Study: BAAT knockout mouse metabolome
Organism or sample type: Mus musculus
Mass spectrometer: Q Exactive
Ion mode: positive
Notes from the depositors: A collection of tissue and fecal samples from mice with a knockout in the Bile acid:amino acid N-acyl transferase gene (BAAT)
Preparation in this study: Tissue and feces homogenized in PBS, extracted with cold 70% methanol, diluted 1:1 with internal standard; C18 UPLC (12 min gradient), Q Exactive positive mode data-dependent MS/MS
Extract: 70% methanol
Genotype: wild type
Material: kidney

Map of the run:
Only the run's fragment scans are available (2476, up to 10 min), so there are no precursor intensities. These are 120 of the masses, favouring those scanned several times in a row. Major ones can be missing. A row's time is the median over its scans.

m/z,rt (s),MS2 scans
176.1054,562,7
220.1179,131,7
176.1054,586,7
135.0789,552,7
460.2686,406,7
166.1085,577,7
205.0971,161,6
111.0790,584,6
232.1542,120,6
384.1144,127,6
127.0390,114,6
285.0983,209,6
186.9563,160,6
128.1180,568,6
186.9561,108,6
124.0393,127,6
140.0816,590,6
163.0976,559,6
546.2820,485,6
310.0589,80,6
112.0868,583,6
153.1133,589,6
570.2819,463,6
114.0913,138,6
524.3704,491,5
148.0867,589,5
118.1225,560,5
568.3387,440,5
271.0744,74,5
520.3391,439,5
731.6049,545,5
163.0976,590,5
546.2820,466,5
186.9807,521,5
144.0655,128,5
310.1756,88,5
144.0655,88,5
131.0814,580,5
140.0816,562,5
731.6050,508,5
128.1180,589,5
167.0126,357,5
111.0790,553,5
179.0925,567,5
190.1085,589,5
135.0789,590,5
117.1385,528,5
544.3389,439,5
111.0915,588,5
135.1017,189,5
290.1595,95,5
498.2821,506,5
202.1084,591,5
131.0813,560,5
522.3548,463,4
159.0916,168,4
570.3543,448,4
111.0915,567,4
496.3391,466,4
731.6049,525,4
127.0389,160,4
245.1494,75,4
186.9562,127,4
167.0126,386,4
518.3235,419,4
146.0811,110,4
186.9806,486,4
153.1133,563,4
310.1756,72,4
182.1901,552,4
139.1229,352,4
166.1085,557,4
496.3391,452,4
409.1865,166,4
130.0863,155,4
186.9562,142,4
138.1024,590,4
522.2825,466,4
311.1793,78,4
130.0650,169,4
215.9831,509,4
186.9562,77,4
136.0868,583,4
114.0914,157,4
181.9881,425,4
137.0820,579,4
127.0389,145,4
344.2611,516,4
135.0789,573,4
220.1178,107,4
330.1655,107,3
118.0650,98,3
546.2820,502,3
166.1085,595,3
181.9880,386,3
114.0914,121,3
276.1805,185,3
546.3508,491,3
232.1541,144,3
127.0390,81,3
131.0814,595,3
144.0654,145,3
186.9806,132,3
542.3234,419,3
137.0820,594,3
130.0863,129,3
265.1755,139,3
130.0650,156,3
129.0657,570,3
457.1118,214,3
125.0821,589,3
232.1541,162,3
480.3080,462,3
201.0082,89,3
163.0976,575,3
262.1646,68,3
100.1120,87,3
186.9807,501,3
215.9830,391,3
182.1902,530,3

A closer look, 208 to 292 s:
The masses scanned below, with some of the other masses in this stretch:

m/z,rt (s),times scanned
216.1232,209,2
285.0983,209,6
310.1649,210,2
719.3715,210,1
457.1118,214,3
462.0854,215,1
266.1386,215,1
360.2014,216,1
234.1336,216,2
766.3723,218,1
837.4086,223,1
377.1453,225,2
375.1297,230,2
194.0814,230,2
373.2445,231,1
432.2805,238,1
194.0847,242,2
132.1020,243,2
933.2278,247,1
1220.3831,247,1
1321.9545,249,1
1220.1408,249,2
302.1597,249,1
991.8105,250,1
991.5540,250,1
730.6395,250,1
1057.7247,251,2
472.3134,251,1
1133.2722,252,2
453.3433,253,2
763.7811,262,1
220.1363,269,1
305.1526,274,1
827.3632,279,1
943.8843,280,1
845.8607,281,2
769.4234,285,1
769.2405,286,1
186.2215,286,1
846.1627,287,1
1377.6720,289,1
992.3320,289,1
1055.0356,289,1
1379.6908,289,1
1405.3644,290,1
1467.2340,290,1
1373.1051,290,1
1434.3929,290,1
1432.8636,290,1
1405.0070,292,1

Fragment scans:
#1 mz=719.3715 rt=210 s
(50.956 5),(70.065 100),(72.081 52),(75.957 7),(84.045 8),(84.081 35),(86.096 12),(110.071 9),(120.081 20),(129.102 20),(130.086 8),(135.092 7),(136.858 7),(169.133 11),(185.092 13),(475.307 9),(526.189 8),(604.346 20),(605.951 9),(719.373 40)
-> Ion C33H51N8O10+, likely [M+H]+ of C33H50N8O10; structure open. Class: Polypeptides.
Annotated peaks:
70.065 C4H8N+
72.081 C4H10N+
84.045 C4H6NO+
84.081 C5H10N+
86.096 C5H12N+
110.071 C5H8N3+
120.081 C8H10N+
129.102 C6H13N2O+
130.086 C6H12NO2+
135.092 C8H11N2+
169.133 C9H17N2O+
185.092 C8H13N2O3+
526.189 C20H28N7O10+
604.346 C29H46N7O7+
719.373 C33H51N8O10+ (precursor)
Structure candidates for C33H50N8O10 [M+H]+, most likely first:
CC(C)C(NC(=O)C1CCCN1C(=O)C(N)CC(=O)O)C(=O)NC(CC(N)=O)C(=O)NC(Cc1ccccc1)C(=O)NC(CCCCN)C(=O)O (in silico), p=0.17
none of these, p=0.83

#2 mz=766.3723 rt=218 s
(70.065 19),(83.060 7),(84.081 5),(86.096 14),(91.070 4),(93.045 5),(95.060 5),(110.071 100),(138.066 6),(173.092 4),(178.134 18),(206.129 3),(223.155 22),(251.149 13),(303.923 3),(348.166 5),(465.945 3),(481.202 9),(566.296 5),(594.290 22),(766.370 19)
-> By mass alone: 138.066 C6H8N3O+, 110.071 C5H8N3+, 95.060 C5H7N2+, 86.096 C5H12N+, 84.081 C5H10N+, 83.060 C4H7N2+, 70.065 C4H8N+. No confident formula. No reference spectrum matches.

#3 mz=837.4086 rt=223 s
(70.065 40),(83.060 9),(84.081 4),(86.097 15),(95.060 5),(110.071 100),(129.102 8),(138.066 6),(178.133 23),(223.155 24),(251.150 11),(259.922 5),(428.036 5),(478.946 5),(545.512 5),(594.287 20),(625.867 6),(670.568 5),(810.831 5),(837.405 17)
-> By mass alone: 138.066 C6H8N3O+, 110.071 C5H8N3+, 86.097 C5H12N+, 83.060 C4H7N2+, 70.065 C4H8N+. No confident formula. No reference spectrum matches.

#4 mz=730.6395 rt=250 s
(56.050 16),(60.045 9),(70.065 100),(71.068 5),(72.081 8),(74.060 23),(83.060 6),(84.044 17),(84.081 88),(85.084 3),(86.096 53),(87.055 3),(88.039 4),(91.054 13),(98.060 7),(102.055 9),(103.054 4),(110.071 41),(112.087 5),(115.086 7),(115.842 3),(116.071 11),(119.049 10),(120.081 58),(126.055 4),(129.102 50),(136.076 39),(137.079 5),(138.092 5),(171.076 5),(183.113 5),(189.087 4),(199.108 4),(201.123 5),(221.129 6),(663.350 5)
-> By mass alone: 171.076 C7H11N2O3+, 138.092 C8H12NO+, 136.076 C8H10NO+, 129.102 C6H13N2O+, 120.081 C8H10N+, 116.071 C5H10NO2+, 115.086 C5H11N2O+, 110.071 C5H8N3+, 102.055 C4H8NO2+, 98.060 C5H8NO+, 91.054 C7H7+, 86.096 C5H12N+, 84.081 C5H10N+, 84.044 C4H6NO+, 83.060 C4H7N2+, 74.060 C3H8NO+, 72.081 C4H10N+, 70.065 C4H8N+, 60.045 C2H6NO+, 56.050 C3H6N+. No confident formula. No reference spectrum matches.

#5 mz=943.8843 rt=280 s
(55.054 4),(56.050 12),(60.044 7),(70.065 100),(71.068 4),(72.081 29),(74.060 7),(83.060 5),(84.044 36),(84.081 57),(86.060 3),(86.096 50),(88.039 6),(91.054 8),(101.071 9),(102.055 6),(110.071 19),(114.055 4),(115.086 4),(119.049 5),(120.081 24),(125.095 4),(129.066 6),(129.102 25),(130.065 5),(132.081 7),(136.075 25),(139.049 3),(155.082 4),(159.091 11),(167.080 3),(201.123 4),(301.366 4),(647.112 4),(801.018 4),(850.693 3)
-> By mass alone: 159.091 C10H11N2+, 136.075 C8H10NO+, 132.081 C9H10N+, 130.065 C9H8N+, 129.102 C6H13N2O+, 129.066 C5H9N2O2+, 120.081 C8H10N+, 110.071 C5H8N3+, 102.055 C4H8NO2+, 101.071 C4H9N2O+, 91.054 C7H7+, 88.039 C3H6NO2+, 86.096 C5H12N+, 84.081 C5H10N+, 84.044 C4H6NO+, 74.060 C3H8NO+, 72.081 C4H10N+, 70.065 C4H8N+, 60.044 C2H6NO+, 56.050 C3H6N+. No confident formula. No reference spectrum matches.

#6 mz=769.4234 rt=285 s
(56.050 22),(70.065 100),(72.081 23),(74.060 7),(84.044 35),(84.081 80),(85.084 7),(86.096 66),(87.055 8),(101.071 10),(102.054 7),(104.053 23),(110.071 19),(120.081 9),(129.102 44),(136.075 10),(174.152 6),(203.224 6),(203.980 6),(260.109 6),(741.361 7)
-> Ion formula probably C38H57N8O9+. Another ion of the same compound would help confirm this.
Annotated peaks:
56.050 C3H6N+
70.065 C4H8N+
72.081 C4H10N+
74.060 C3H8NO+
84.044 C4H6NO+
84.081 C5H10N+
86.096 C5H12N+
87.055 C3H7N2O+
101.071 C4H9N2O+
102.054 C4H8NO2+
110.071 C5H8N3+
120.081 C8H10N+
129.102 C6H13N2O+
136.075 C8H10NO+

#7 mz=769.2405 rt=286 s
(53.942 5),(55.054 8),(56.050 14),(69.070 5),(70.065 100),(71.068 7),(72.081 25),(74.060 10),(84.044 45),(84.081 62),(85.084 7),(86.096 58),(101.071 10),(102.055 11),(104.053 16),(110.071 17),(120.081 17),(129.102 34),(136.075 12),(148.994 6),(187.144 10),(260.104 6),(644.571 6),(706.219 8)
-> By mass alone: 129.102 C6H13N2O+, 120.081 C8H10N+, 110.071 C5H8N3+, 102.055 C4H8NO2+, 101.071 C4H9N2O+, 86.096 C5H12N+, 84.081 C5H10N+, 84.044 C4H6NO+, 74.060 C3H8NO+, 72.081 C4H10N+, 70.065 C4H8N+, 56.050 C3H6N+, 55.054 C4H7+. No confident formula. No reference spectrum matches.

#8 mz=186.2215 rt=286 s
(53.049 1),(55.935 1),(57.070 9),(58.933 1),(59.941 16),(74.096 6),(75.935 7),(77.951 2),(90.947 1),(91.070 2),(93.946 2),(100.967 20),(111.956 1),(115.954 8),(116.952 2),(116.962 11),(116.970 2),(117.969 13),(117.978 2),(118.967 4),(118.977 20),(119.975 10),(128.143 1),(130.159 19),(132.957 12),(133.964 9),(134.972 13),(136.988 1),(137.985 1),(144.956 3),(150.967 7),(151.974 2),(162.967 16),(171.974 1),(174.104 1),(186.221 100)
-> Ion formula C12H28N+; adduct and structure open. Much of the strong signal is not assigned to this ion.

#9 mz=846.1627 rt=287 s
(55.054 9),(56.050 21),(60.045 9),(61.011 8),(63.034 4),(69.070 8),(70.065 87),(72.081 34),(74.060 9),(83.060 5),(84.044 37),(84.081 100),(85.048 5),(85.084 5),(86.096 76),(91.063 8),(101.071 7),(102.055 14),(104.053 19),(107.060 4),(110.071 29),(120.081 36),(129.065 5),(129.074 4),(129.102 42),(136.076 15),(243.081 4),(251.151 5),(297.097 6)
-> By mass alone: 136.076 C8H10NO+, 129.102 C6H13N2O+, 129.065 C5H9N2O2+, 120.081 C8H10N+, 110.071 C5H8N3+, 102.055 C4H8NO2+, 101.071 C4H9N2O+, 86.096 C5H12N+, 84.081 C5H10N+, 84.044 C4H6NO+, 74.060 C3H8NO+, 72.081 C4H10N+, 70.065 C4H8N+, 69.070 C5H9+, 60.045 C2H6NO+, 56.050 C3H6N+, 55.054 C4H7+. No confident formula. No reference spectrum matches.

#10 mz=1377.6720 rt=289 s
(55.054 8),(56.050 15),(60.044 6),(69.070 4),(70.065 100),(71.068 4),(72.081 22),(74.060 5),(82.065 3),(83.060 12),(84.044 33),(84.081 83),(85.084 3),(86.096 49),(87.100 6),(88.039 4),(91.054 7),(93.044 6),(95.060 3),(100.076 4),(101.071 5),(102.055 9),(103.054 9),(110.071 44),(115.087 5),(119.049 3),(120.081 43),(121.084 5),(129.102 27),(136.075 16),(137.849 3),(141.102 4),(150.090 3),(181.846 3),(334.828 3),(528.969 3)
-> Ion C64H110N2NaO24S2+, likely [2M+Na]+ of C32H55NO12S; structure open. Another ion of the same compound would help confirm this.
Annotated peaks:
55.054 C4H7+
56.050 C3H6N+
60.044 C2H6NO+
69.070 C5H9+
70.065 C4H8N+
72.081 C4H10N+
74.060 C3H8NO+
83.060 C4H7N2+
84.044 C4H6NO+
84.081 C5H10N+
86.096 C5H12N+
88.039 C3H6NO2+
91.054 C7H7+
93.044 C5H5N2+
100.076 C5H10NO+
101.071 C4H9N2O+
102.055 C4H8NO2+
103.054 C8H7+
115.087 C5H11N2O+
120.081 C8H10N+
129.102 C6H13N2O+
136.075 C8H10NO+
141.102 C7H13N2O+

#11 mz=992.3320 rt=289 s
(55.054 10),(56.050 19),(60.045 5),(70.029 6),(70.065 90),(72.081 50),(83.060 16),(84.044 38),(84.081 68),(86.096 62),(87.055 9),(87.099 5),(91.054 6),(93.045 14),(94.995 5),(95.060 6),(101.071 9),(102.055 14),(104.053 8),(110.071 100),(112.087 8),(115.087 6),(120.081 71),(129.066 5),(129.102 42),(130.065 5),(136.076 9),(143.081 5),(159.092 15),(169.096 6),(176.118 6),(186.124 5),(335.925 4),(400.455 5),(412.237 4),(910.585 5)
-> By mass alone: 159.092 C10H11N2+, 136.076 C8H10NO+, 130.065 C9H8N+, 129.102 C6H13N2O+, 120.081 C8H10N+, 115.087 C5H11N2O+, 112.087 C5H10N3+, 110.071 C5H8N3+, 102.055 C4H8NO2+, 101.071 C4H9N2O+, 95.060 C5H7N2+, 93.045 C5H5N2+, 91.054 C7H7+, 87.055 C3H7N2O+, 86.096 C5H12N+, 84.081 C5H10N+, 84.044 C4H6NO+, 83.060 C4H7N2+, 72.081 C4H10N+, 70.065 C4H8N+, 70.029 C3H4NO+, 56.050 C3H6N+, 55.054 C4H7+. No confident formula. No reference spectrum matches.

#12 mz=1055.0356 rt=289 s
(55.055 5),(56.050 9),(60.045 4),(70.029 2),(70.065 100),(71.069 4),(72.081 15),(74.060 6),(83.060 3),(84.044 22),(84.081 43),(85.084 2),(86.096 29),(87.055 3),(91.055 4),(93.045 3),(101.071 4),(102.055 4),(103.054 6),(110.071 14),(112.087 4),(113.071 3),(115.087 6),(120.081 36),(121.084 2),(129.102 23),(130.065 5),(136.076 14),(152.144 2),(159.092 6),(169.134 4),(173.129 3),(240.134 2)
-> By mass alone: 159.092 C10H11N2+, 136.076 C8H10NO+, 130.065 C9H8N+, 129.102 C6H13N2O+, 120.081 C8H10N+, 115.087 C5H11N2O+, 110.071 C5H8N3+, 103.054 C8H7+, 86.096 C5H12N+, 84.081 C5H10N+, 84.044 C4H6NO+, 74.060 C3H8NO+, 72.081 C4H10N+, 70.065 C4H8N+, 56.050 C3H6N+. No confident formula. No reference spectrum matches.

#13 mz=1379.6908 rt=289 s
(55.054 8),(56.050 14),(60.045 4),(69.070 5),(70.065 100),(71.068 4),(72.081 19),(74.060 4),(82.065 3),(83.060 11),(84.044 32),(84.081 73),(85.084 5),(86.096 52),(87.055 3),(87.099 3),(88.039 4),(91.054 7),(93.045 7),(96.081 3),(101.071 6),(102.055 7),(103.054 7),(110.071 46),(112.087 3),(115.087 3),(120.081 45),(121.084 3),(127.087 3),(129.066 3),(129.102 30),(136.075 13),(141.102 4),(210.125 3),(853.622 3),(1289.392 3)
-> By mass alone: 136.075 C8H10NO+, 129.102 C6H13N2O+, 120.081 C8H10N+, 110.071 C5H8N3+, 103.054 C8H7+, 102.055 C4H8NO2+, 101.071 C4H9N2O+, 93.045 C5H5N2+, 91.054 C7H7+, 86.096 C5H12N+, 84.081 C5H10N+, 84.044 C4H6NO+, 83.060 C4H7N2+, 72.081 C4H10N+, 70.065 C4H8N+, 69.070 C5H9+, 56.050 C3H6N+, 55.054 C4H7+. No confident formula. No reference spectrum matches.

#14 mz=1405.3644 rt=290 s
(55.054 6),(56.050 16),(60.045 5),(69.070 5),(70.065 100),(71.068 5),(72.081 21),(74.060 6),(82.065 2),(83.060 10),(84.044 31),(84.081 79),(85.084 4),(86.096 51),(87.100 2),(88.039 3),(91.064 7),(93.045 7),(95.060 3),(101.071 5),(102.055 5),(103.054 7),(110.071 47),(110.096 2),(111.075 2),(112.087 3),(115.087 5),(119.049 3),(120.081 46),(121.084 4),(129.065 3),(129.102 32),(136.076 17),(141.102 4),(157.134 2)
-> By mass alone: 136.076 C8H10NO+, 129.102 C6H13N2O+, 120.081 C8H10N+, 110.071 C5H8N3+, 103.054 C8H7+, 101.071 C4H9N2O+, 93.045 C5H5N2+, 86.096 C5H12N+, 84.081 C5H10N+, 84.044 C4H6NO+, 83.060 C4H7N2+, 74.060 C3H8NO+, 72.081 C4H10N+, 70.065 C4H8N+, 56.050 C3H6N+, 55.054 C4H7+. No confident formula. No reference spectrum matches.

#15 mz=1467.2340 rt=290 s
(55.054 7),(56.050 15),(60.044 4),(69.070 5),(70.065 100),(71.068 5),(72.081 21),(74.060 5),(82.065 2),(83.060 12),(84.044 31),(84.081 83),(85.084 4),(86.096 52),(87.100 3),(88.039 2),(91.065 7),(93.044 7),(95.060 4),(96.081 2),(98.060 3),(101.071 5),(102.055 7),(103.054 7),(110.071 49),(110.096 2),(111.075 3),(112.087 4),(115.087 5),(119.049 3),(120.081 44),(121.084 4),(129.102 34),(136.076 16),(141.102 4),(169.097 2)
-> By mass alone: 136.076 C8H10NO+, 129.102 C6H13N2O+, 120.081 C8H10N+, 110.071 C5H8N3+, 103.054 C8H7+, 102.055 C4H8NO2+, 101.071 C4H9N2O+, 93.044 C5H5N2+, 86.096 C5H12N+, 84.081 C5H10N+, 84.044 C4H6NO+, 83.060 C4H7N2+, 74.060 C3H8NO+, 72.081 C4H10N+, 70.065 C4H8N+, 56.050 C3H6N+, 55.054 C4H7+. No confident formula. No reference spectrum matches.

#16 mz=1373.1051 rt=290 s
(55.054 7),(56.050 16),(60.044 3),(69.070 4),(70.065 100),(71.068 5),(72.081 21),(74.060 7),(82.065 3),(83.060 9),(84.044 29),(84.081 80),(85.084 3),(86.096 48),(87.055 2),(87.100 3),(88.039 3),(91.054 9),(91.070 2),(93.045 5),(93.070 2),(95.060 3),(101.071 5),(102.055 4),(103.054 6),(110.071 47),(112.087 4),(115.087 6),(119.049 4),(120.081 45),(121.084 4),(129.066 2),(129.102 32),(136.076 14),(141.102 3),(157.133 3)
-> By mass alone: 136.076 C8H10NO+, 129.102 C6H13N2O+, 120.081 C8H10N+, 115.087 C5H11N2O+, 110.071 C5H8N3+, 103.054 C8H7+, 101.071 C4H9N2O+, 93.045 C5H5N2+, 91.054 C7H7+, 86.096 C5H12N+, 84.081 C5H10N+, 84.044 C4H6NO+, 83.060 C4H7N2+, 74.060 C3H8NO+, 72.081 C4H10N+, 70.065 C4H8N+, 56.050 C3H6N+, 55.054 C4H7+. No confident formula. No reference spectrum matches.

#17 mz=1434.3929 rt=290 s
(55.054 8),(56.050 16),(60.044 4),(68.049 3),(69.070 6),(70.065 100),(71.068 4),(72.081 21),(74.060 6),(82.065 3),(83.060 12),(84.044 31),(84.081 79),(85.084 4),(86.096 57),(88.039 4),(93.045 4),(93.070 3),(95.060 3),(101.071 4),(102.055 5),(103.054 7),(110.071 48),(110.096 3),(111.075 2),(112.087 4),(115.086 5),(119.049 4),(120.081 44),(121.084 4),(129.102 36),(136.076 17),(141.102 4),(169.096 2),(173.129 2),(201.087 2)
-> By mass alone: 136.076 C8H10NO+, 129.102 C6H13N2O+, 120.081 C8H10N+, 115.086 C5H11N2O+, 110.071 C5H8N3+, 103.054 C8H7+, 86.096 C5H12N+, 84.081 C5H10N+, 84.044 C4H6NO+, 83.060 C4H7N2+, 74.060 C3H8NO+, 72.081 C4H10N+, 70.065 C4H8N+, 69.070 C5H9+, 56.050 C3H6N+, 55.054 C4H7+. No confident formula. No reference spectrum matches.

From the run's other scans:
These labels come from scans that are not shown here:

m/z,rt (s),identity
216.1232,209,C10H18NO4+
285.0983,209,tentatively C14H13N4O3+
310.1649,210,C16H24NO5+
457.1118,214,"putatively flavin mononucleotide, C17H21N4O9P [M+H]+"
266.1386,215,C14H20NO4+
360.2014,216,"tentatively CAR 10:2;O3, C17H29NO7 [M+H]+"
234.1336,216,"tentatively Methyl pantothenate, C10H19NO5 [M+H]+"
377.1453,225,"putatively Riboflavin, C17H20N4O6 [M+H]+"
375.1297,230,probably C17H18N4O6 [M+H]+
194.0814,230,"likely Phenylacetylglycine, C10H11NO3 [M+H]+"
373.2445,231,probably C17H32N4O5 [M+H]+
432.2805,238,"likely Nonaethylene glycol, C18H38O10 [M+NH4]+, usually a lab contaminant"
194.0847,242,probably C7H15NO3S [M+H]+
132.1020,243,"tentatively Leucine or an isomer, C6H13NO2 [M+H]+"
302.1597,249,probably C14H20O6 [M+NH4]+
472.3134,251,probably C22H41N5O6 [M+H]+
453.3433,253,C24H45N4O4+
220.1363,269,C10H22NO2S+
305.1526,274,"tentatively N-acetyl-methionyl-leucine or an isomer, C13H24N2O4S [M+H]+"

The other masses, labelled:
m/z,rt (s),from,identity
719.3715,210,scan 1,probably C33H50N8O10 [M+H]+
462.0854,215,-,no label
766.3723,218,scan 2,no label
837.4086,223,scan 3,no label
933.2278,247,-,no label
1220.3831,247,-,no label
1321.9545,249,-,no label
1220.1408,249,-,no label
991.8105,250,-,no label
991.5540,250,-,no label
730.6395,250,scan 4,no label
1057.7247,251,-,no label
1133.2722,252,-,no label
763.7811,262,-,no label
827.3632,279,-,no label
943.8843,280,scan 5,no label
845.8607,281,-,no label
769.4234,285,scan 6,tentatively C38H57N8O9+
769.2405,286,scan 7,no label
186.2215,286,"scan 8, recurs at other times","probably C12H28N+ (the spectrum may be mixed) (perhaps background, or a peak's tail)"
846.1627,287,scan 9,no label
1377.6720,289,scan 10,probably C32H55NO12S [2M+Na]+
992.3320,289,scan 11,no label
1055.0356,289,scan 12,no label
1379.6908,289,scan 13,no label
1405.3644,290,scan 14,no label
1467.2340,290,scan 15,no label
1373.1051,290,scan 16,no label
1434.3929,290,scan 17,no label
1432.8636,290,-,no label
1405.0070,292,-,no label